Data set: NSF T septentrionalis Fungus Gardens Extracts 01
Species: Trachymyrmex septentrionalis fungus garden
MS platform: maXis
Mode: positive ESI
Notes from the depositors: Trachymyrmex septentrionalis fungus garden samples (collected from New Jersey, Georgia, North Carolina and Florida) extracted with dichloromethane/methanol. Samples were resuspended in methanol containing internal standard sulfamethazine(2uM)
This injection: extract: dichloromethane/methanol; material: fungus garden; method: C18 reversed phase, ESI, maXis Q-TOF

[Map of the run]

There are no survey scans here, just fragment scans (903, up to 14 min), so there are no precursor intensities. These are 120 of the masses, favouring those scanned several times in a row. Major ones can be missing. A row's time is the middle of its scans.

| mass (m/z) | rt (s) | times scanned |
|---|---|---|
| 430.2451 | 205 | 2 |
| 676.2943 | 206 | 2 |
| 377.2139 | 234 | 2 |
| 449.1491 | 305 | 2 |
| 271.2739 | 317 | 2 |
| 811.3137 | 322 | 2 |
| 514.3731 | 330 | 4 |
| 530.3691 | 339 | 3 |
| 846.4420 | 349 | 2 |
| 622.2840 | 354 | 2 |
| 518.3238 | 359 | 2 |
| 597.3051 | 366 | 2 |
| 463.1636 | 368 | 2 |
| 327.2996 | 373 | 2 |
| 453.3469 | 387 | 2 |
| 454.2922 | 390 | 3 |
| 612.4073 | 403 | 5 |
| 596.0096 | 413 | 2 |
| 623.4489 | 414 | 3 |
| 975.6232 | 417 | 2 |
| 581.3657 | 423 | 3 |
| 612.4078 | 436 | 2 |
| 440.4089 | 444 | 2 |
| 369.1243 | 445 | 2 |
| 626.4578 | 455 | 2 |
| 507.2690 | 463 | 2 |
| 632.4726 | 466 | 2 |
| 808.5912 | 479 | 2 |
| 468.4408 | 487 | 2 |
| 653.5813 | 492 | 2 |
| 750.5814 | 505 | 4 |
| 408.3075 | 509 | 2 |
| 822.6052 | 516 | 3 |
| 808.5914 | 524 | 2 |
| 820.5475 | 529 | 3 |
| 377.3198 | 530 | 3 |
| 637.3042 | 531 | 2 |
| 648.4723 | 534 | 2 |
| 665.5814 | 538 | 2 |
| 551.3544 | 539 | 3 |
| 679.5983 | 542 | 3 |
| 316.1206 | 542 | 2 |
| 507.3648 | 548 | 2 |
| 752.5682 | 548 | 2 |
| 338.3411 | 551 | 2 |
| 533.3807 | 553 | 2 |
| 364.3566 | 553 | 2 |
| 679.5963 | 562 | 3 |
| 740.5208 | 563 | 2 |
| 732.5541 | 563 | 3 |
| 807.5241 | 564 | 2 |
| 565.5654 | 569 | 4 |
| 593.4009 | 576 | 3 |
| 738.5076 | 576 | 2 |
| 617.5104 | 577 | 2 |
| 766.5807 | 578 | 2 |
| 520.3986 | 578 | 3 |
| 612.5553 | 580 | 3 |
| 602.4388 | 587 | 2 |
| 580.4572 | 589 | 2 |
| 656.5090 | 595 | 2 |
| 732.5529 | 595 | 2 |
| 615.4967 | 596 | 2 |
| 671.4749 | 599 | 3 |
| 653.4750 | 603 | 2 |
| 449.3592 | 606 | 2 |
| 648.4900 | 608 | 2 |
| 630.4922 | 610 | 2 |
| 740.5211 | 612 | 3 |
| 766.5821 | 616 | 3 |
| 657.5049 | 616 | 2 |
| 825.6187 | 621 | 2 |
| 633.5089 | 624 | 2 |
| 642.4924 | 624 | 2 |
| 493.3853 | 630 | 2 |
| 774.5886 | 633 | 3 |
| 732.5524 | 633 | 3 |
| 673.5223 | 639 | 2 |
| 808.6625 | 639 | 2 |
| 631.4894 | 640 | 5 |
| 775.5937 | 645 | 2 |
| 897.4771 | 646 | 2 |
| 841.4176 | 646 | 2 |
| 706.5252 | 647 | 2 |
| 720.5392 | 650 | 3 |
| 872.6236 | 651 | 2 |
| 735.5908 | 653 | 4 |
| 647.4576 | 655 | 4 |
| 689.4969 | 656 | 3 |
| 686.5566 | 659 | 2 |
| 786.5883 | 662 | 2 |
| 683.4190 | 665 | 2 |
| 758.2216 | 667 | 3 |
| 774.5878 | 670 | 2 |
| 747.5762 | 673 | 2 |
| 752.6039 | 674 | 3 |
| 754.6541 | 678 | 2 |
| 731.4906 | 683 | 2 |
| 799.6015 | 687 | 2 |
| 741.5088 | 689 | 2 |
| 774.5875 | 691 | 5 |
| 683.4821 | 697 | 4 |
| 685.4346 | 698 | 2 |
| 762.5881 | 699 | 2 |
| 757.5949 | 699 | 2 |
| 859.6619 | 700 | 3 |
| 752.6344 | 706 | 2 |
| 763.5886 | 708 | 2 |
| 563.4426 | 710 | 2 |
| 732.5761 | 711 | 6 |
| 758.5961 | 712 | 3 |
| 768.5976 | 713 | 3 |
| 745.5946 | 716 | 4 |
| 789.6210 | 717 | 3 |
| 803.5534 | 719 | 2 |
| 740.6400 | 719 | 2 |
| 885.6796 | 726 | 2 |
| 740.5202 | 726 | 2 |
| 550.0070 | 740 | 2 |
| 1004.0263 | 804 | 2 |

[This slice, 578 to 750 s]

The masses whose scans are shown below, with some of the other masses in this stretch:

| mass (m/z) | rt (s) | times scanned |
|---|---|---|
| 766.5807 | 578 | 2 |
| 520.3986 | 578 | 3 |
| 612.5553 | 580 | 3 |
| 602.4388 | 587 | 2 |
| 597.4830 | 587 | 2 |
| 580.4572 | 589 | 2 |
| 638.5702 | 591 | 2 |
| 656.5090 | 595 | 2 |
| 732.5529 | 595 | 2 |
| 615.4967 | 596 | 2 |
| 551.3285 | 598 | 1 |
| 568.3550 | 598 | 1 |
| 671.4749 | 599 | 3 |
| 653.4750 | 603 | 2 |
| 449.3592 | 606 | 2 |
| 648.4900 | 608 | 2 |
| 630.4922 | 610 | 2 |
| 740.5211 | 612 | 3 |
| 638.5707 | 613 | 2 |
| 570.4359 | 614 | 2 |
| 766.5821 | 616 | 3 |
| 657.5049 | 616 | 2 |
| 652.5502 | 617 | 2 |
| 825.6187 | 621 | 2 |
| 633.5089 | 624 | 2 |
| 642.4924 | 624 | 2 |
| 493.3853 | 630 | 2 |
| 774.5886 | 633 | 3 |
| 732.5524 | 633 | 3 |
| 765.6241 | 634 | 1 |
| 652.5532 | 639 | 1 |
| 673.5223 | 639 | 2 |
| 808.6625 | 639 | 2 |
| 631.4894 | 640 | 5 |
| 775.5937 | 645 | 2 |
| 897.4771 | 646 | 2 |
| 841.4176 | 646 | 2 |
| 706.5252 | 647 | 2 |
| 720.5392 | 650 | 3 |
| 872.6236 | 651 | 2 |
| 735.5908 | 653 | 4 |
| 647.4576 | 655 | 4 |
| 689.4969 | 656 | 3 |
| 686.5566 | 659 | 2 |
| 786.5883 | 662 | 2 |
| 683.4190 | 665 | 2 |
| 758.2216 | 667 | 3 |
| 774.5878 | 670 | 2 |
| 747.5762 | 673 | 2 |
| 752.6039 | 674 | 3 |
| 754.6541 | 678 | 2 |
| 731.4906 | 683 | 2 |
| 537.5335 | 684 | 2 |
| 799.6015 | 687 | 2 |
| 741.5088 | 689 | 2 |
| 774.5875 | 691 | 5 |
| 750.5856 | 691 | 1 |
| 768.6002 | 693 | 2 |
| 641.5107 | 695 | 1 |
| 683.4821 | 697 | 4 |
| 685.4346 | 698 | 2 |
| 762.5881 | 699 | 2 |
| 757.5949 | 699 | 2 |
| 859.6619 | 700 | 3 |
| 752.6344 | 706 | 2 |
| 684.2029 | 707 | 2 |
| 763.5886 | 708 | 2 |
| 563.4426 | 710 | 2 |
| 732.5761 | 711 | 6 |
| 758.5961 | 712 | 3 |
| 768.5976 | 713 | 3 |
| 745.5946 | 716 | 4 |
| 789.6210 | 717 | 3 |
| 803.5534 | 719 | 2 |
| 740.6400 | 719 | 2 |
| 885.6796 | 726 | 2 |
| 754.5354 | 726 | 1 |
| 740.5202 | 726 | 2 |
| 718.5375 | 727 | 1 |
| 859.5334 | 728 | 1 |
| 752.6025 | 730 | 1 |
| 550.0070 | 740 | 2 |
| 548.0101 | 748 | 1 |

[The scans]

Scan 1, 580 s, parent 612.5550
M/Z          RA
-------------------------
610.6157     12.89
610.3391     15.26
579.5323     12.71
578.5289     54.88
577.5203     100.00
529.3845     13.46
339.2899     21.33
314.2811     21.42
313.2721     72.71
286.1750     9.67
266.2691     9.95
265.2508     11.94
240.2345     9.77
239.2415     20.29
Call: diacylglycerol; DG 16:0_18:1; C37H70O5; [M+NH4]+.
Fragment ions: 313.2721: C19H37O3+; 339.2899: C21H39O3+; 577.5203: C37H69O4+ loss of H2O + NH3

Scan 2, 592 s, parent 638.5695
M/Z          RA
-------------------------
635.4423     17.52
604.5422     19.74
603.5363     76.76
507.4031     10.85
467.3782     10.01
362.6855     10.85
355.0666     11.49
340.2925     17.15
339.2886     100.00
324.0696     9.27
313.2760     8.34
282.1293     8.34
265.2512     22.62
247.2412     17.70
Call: Level 3: DG 18:1_18:1 | C39H72O5 | [M+NH4]+. Double-bond positions are not determined.
Fragment ions: 247.2412: C18H31+; 265.2512: C18H33O+; 339.2886: C21H39O3+; 603.5363: C39H71O4+ loss of H2O + NH3

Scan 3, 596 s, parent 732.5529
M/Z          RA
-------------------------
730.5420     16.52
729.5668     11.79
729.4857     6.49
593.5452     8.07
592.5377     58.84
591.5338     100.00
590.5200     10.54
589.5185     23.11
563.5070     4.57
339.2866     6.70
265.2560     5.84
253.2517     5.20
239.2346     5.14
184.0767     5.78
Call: The ion is best explained as C40H79NO8P+.
Fragment ions: 253.2517: C17H33O+; 589.5185: C38H69O4+; 591.5338: C38H71O4+ loss of C2H8NO4P

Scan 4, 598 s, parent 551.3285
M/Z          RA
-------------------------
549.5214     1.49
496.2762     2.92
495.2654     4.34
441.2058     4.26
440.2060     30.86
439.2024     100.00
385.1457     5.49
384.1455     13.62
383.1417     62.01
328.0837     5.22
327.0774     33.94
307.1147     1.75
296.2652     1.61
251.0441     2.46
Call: Ion C34H48O4P+, likely [M+H]+ of C34H47O4P; structure open. Estimated probability 0.96. Class: Organic phosphoric acids and derivatives.
Fragment ions: 327.0774: C18H16O4P+; 383.1417: C22H24O4P+ loss of C12H24; 439.2024: C26H32O4P+ loss of C8H16; 495.2654: C30H40O4P+ loss of C4H8
Candidates for C34H47O4P [M+H]+, with the chance of each: 21% bis(2,4-ditert-butylphenyl) phenyl phosphate, CC(C)(C)c1ccc(OP(=O)(Oc2ccccc2)Oc2ccc(C(C)(C)C)cc2C(C)(C)C)c(C(C)(C)C)c1; 3% CC(C)(C)c1ccc(OP(=O)(Oc2ccc(C(C)(C)C)cc2)Oc2ccc(C(C)(C)C)cc2C(C)(C)C)cc1 (in silico); 76% other

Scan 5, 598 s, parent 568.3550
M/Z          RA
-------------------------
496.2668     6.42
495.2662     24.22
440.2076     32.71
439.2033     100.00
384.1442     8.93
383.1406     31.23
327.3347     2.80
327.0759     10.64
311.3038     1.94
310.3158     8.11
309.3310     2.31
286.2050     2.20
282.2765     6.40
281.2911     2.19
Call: Appears at about the same time as scan 4, and the two masses fit one molecule, C34H47O4P, as [M+H]+ there and [M+NH4]+ here. So this ion is probably C34H51NO4P+.
Fragment ions: 383.1406: C22H24O4P+ loss of C12H27N; 439.2033: C26H32O4P+ loss of C8H19N; 495.2662: C30H40O4P+ loss of C4H11N
Candidates for C34H47O4P [M+NH4]+, with the chance of each: 10% bis(2,4-ditert-butylphenyl) phenyl phosphate, CC(C)(C)c1ccc(OP(=O)(Oc2ccccc2)Oc2ccc(C(C)(C)C)cc2C(C)(C)C)c(C(C)(C)C)c1; 90% other

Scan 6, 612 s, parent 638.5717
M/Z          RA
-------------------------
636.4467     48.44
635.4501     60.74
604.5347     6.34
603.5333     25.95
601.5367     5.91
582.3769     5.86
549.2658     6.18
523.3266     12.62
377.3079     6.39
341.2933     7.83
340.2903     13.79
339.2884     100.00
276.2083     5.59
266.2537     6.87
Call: DG 18:1_18:1, C39H72O5, [M+NH4]+; diacylglycerol by its class-specific fragments. Chain lengths come from the fragments; sn-positions and double-bond positions are open.
Fragment ions: 339.2884: C21H39O3+; 603.5333: C39H71O4+ loss of H2O + NH3

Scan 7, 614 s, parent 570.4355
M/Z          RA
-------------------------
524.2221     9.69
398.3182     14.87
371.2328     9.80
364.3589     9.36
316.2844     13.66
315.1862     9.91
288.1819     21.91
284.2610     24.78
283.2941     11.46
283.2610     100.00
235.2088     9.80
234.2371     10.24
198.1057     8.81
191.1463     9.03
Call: Tentative composition C32H60NO7+.

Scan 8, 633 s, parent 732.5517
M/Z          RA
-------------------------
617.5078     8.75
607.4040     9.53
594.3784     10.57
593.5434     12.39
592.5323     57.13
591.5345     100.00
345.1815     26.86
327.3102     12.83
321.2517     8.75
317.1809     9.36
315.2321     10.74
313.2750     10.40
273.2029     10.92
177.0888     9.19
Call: The ion is C40H79NO8P+. Estimated probability 0.99. Class: Glycerophospholipids.
Fragment ions: 313.2750: C22H35N+•; 315.2321: C21H31O2+; 345.1815: C17H30O5P+; 591.5345: C38H71O4+ loss of C2H8NO4P; 617.5078: C39H70O3P+

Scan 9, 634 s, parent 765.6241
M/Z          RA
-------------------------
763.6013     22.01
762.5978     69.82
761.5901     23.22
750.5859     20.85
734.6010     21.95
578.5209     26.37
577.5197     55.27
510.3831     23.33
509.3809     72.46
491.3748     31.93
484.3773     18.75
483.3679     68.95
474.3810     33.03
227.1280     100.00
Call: The ion is C46H85O8+. Estimated probability 0.93.
Fragment ions: 227.1280: C12H19O4+; 483.3679: C28H51O6+; 491.3748: C30H51O5+; 509.3809: C30H53O6+; 577.5197: C37H69O4+ loss of C9H16O4

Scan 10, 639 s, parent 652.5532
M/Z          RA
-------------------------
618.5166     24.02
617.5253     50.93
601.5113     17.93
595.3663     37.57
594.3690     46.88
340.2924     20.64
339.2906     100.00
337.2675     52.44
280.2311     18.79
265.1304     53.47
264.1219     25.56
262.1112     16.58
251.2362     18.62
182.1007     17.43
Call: Tentative composition C39H74NO6+. A better scan would help confirm this.

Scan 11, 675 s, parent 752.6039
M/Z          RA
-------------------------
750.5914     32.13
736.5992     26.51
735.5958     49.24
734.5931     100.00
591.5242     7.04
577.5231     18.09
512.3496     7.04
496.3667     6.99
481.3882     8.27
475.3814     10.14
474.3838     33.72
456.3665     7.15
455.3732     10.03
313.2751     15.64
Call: Tentative composition C44H82NO8+. A better scan would help confirm this.

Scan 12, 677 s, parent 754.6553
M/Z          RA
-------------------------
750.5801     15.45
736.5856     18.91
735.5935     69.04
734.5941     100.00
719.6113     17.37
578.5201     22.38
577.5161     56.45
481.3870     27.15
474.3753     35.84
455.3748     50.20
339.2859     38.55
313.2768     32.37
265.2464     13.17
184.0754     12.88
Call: Tentative composition C45H88NO7+. Much of the strong signal is not assigned to this ion.

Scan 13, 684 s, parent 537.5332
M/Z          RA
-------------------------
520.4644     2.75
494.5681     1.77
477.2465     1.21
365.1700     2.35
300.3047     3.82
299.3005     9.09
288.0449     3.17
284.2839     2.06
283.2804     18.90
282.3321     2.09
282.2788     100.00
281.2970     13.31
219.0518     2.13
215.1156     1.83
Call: Tentatively N-[2-(hexadecanoylamino)ethyl]hexadecanamide, CCCCCCCCCCCCCCCC(=O)NCCNC(=O)CCCCCCCCCCCCCCC or a related isomer (C34H68N2O2, [M+H]+). Estimated probability 0.53. Class: Fatty Acyls. A better scan would help confirm this.
Fragment ions: 282.2788: C18H36NO+

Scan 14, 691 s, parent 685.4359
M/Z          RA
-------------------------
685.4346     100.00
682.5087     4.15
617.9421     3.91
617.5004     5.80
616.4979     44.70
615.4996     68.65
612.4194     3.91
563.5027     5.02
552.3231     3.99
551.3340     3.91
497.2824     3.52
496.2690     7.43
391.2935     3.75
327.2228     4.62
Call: The ion is C42H63NaO4P+. This ion alone may not settle the call. Much of the strong signal is not assigned to this ion.

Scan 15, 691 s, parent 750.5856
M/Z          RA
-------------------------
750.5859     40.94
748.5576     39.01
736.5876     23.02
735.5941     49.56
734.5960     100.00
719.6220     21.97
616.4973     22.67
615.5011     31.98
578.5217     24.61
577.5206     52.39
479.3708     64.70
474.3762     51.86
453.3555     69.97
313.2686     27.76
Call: Tentative composition C44H80NO8+.

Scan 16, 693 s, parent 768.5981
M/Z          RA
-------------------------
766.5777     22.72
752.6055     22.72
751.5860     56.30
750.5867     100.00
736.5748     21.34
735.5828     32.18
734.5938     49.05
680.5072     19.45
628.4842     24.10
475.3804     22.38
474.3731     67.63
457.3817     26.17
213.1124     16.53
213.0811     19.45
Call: Tentative composition C44H82NO9+.

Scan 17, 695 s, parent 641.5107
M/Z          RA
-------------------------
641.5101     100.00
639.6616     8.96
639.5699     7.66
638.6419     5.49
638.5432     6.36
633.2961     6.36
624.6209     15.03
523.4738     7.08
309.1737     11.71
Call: Reads as inorganic or metal-containing ion. Estimated probability 0.65.

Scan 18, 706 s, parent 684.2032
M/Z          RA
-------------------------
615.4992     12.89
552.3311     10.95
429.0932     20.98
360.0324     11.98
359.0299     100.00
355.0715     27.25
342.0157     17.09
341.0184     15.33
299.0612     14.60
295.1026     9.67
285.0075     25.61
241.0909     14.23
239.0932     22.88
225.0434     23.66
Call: Reads as siloxane background ion. A better scan would help confirm this. Estimated probability 0.93.

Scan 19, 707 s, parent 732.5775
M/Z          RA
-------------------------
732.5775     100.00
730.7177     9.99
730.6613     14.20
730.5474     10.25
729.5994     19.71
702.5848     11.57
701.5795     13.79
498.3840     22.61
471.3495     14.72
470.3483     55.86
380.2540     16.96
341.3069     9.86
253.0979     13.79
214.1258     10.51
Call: Tentative composition C44H78NO7+.

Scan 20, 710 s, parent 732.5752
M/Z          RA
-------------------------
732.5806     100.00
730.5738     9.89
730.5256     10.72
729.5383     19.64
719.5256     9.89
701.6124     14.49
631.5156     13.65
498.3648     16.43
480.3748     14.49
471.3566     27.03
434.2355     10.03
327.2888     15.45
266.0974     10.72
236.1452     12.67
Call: Tentative composition C44H78NO7+. A better scan would help confirm this.

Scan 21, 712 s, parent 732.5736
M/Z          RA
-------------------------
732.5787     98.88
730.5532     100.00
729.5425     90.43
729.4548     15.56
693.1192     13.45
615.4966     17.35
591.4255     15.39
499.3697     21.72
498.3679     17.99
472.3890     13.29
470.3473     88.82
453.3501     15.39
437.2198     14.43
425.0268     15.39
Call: Tentative composition C44H78NO7+. A better scan would help confirm this.

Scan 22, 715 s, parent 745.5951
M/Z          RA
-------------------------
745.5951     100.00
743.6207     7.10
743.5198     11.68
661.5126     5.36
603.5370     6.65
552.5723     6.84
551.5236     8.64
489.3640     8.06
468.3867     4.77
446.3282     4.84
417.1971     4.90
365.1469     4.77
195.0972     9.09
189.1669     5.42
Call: Tentative composition C44H82NaO7+. This ion alone may not settle the call.

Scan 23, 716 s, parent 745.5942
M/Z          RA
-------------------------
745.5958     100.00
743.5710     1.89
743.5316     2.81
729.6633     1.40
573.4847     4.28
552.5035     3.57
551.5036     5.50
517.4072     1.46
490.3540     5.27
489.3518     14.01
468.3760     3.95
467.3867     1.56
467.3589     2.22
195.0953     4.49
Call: Tentative composition C44H82NaO7+. This ion alone may not settle the call.

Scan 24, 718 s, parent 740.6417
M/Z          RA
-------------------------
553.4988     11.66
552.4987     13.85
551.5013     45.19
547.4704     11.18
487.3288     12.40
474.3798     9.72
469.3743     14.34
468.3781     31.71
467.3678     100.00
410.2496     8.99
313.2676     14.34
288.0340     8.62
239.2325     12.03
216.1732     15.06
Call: Tentative composition C44H86NO7+. A better scan would help confirm this.

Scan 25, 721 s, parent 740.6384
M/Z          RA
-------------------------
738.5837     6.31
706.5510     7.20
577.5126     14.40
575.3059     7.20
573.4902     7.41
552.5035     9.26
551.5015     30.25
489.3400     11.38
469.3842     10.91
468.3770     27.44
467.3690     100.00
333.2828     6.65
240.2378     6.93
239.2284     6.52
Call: Tentative composition C44H86NO7+. A better scan would help confirm this.

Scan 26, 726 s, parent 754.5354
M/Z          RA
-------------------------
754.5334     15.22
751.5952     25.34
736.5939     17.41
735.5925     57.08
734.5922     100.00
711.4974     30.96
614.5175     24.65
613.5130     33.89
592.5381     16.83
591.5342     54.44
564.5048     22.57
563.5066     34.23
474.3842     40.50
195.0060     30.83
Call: Tentative composition C40H78NNaO8P+.

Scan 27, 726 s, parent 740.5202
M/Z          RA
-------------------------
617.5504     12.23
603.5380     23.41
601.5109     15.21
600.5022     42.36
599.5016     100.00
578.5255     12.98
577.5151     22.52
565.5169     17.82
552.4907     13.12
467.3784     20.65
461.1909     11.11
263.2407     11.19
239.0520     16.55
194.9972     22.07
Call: Ion C41H75NO8P+, likely [M+H]+ of C41H74NO8P; structure open. Estimated probability 0.79. Class: Glycerophospholipids.
Fragment ions: 565.5169: C36H69O4+ loss of C5H6NO4P; 599.5016: C39H67O4+ loss of C2H8NO4P; 617.5504: C40H73O4+ loss of CH2NO4P

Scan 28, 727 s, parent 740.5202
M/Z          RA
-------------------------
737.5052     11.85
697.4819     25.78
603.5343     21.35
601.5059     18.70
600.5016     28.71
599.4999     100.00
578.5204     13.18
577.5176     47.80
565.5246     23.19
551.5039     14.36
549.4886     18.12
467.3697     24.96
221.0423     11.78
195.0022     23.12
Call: A weak lead: PE 34:1, C39H76NO8P, [M+Na]+. This ion alone may not settle the call. Estimated probability 0.69.
Fragment ions: 195.0022: C3H9NaO6P+; 467.3697: C26H52NaO5+; 549.4886: C35H65O4+ loss of C4H11NNaO4P; 551.5039: C35H67O4+ loss of C4H9NNaO4P; 599.4999: C37H68NaO4+ loss of C2H8NO4P

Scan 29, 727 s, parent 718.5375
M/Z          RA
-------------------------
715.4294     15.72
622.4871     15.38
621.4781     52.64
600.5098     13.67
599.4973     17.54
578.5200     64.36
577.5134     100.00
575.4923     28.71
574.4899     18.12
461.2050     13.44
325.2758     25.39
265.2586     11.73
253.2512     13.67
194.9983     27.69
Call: The ion is C39H77NO8P+.

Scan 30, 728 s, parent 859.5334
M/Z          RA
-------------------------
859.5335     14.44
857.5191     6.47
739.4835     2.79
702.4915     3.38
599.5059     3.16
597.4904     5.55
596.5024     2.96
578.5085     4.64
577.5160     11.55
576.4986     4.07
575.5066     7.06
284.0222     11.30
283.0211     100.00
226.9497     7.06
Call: Ion C43H81NaO13P+, likely [M+Na]+ of C43H81O13P; structure open. Estimated probability 0.84. Class: Glycerophospholipids. A better scan would help confirm this.

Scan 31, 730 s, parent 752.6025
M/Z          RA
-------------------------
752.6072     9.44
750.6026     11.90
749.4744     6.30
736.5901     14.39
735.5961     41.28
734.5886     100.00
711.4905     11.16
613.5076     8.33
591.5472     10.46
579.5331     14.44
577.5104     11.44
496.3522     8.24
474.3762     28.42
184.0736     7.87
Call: Tentative composition C44H82NO8+. Estimated probability 0.57.
Fragment ions: 474.3762: C26H52NO6+; 579.5331: C37H71O4+ loss of C7H11NO4; 591.5472: C42H71O+; 734.5886: C44H80NO7+ loss of H2O

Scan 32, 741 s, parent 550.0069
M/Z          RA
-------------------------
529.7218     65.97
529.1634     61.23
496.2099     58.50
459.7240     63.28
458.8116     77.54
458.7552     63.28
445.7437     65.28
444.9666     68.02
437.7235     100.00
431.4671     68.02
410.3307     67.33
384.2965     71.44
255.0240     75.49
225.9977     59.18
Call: Reads as inorganic or metal-containing ion. Estimated probability 0.65.

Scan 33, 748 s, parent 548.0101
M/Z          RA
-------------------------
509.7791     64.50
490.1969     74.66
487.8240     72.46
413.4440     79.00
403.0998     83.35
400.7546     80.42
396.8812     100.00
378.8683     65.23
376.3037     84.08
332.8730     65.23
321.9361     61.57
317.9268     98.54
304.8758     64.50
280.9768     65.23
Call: Reads as inorganic or metal-containing ion. Estimated probability 0.65.

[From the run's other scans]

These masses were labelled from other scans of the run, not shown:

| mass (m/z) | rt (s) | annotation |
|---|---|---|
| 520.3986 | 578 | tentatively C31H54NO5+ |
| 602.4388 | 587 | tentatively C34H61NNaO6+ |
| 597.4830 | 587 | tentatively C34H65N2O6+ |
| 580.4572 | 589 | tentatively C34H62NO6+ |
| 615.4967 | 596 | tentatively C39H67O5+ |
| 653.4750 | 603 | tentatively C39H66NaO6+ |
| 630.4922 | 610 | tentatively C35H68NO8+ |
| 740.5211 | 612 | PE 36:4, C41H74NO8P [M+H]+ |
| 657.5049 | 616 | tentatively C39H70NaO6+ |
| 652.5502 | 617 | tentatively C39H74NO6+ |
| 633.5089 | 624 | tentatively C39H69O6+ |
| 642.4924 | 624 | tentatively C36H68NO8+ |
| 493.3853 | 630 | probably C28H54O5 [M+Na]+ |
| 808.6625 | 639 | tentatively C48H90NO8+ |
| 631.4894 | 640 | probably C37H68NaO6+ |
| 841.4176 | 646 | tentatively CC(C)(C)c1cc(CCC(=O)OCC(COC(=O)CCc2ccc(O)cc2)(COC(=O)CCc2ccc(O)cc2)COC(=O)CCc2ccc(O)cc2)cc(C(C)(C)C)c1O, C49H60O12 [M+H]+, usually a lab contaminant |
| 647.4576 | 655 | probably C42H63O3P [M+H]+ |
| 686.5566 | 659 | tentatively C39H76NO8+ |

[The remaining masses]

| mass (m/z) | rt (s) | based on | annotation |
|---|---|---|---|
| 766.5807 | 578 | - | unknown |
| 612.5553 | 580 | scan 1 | DG 16:0_18:1, C37H70O5 [M+NH4]+ |
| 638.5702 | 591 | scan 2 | DG 18:1_18:1, C39H72O5 [M+NH4]+ |
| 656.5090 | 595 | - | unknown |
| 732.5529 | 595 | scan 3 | C40H79NO8P+ |
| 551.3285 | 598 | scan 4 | probably C34H47O4P [M+H]+ |
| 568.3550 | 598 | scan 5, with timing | probably [M+NH4]+ of the molecule that gives 551.3285 (C34H47O4P) |
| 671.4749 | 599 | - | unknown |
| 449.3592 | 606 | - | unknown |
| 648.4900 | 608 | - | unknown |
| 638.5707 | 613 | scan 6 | DG 18:1_18:1, C39H72O5 [M+NH4]+ |
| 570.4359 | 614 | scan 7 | tentatively C32H60NO7+ |
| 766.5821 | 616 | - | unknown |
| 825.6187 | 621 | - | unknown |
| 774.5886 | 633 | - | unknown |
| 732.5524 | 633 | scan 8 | C40H79NO8P+ |
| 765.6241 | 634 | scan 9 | C46H85O8+ |
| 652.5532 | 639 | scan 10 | tentatively C39H74NO6+ |
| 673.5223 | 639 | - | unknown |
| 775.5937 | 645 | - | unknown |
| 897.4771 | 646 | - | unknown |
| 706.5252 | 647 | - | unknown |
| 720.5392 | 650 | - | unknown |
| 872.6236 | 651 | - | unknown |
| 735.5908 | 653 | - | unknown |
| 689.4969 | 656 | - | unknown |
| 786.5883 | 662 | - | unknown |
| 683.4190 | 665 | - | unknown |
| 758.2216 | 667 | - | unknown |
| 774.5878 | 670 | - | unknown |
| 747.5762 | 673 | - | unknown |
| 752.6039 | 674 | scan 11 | tentatively C44H82NO8+ |
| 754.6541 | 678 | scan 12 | tentatively C45H88NO7+ (the spectrum may be mixed) |
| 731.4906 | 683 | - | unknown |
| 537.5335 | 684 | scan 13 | tentatively N-[2-(hexadecanoylamino)ethyl]hexadecanamide or an isomer, C34H68N2O2 [M+H]+, usually a lab contaminant |
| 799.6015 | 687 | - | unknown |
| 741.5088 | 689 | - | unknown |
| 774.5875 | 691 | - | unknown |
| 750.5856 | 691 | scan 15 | tentatively C44H80NO8+ |
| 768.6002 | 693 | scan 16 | tentatively C44H82NO9+ |
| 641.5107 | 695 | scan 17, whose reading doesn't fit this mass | unknown |
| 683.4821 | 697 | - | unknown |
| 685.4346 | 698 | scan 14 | probably C42H63NaO4P+ (the spectrum may be mixed) |
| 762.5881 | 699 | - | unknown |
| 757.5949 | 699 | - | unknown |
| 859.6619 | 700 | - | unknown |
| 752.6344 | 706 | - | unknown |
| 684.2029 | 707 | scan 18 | probably a siloxane background ion |
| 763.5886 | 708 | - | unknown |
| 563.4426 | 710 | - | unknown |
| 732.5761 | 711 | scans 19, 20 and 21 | tentatively C44H78NO7+ |
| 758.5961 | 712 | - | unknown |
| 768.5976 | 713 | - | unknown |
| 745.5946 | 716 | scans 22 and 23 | tentatively C44H82NaO7+ |
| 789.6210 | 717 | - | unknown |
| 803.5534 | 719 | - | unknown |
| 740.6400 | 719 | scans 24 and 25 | tentatively C44H86NO7+ |
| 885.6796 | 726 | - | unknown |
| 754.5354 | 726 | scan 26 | tentatively C40H78NNaO8P+ |
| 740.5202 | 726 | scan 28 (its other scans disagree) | tentatively PE 34:1, C39H76NO8P [M+Na]+ |
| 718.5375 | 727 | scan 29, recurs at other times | probably C39H77NO8P+ (perhaps background, or a peak's tail) |
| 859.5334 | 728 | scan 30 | probably C43H81O13P [M+Na]+ |
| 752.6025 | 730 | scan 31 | tentatively C44H82NO8+ |
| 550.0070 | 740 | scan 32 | probably an inorganic or metal-containing ion |
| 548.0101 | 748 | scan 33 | probably an inorganic or metal-containing ion |

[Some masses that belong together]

- At 598 s, 2 masses probably come from one molecule, C34H47O4P: 551.3285 [M+H]+ and 568.3550 [M+NH4]+.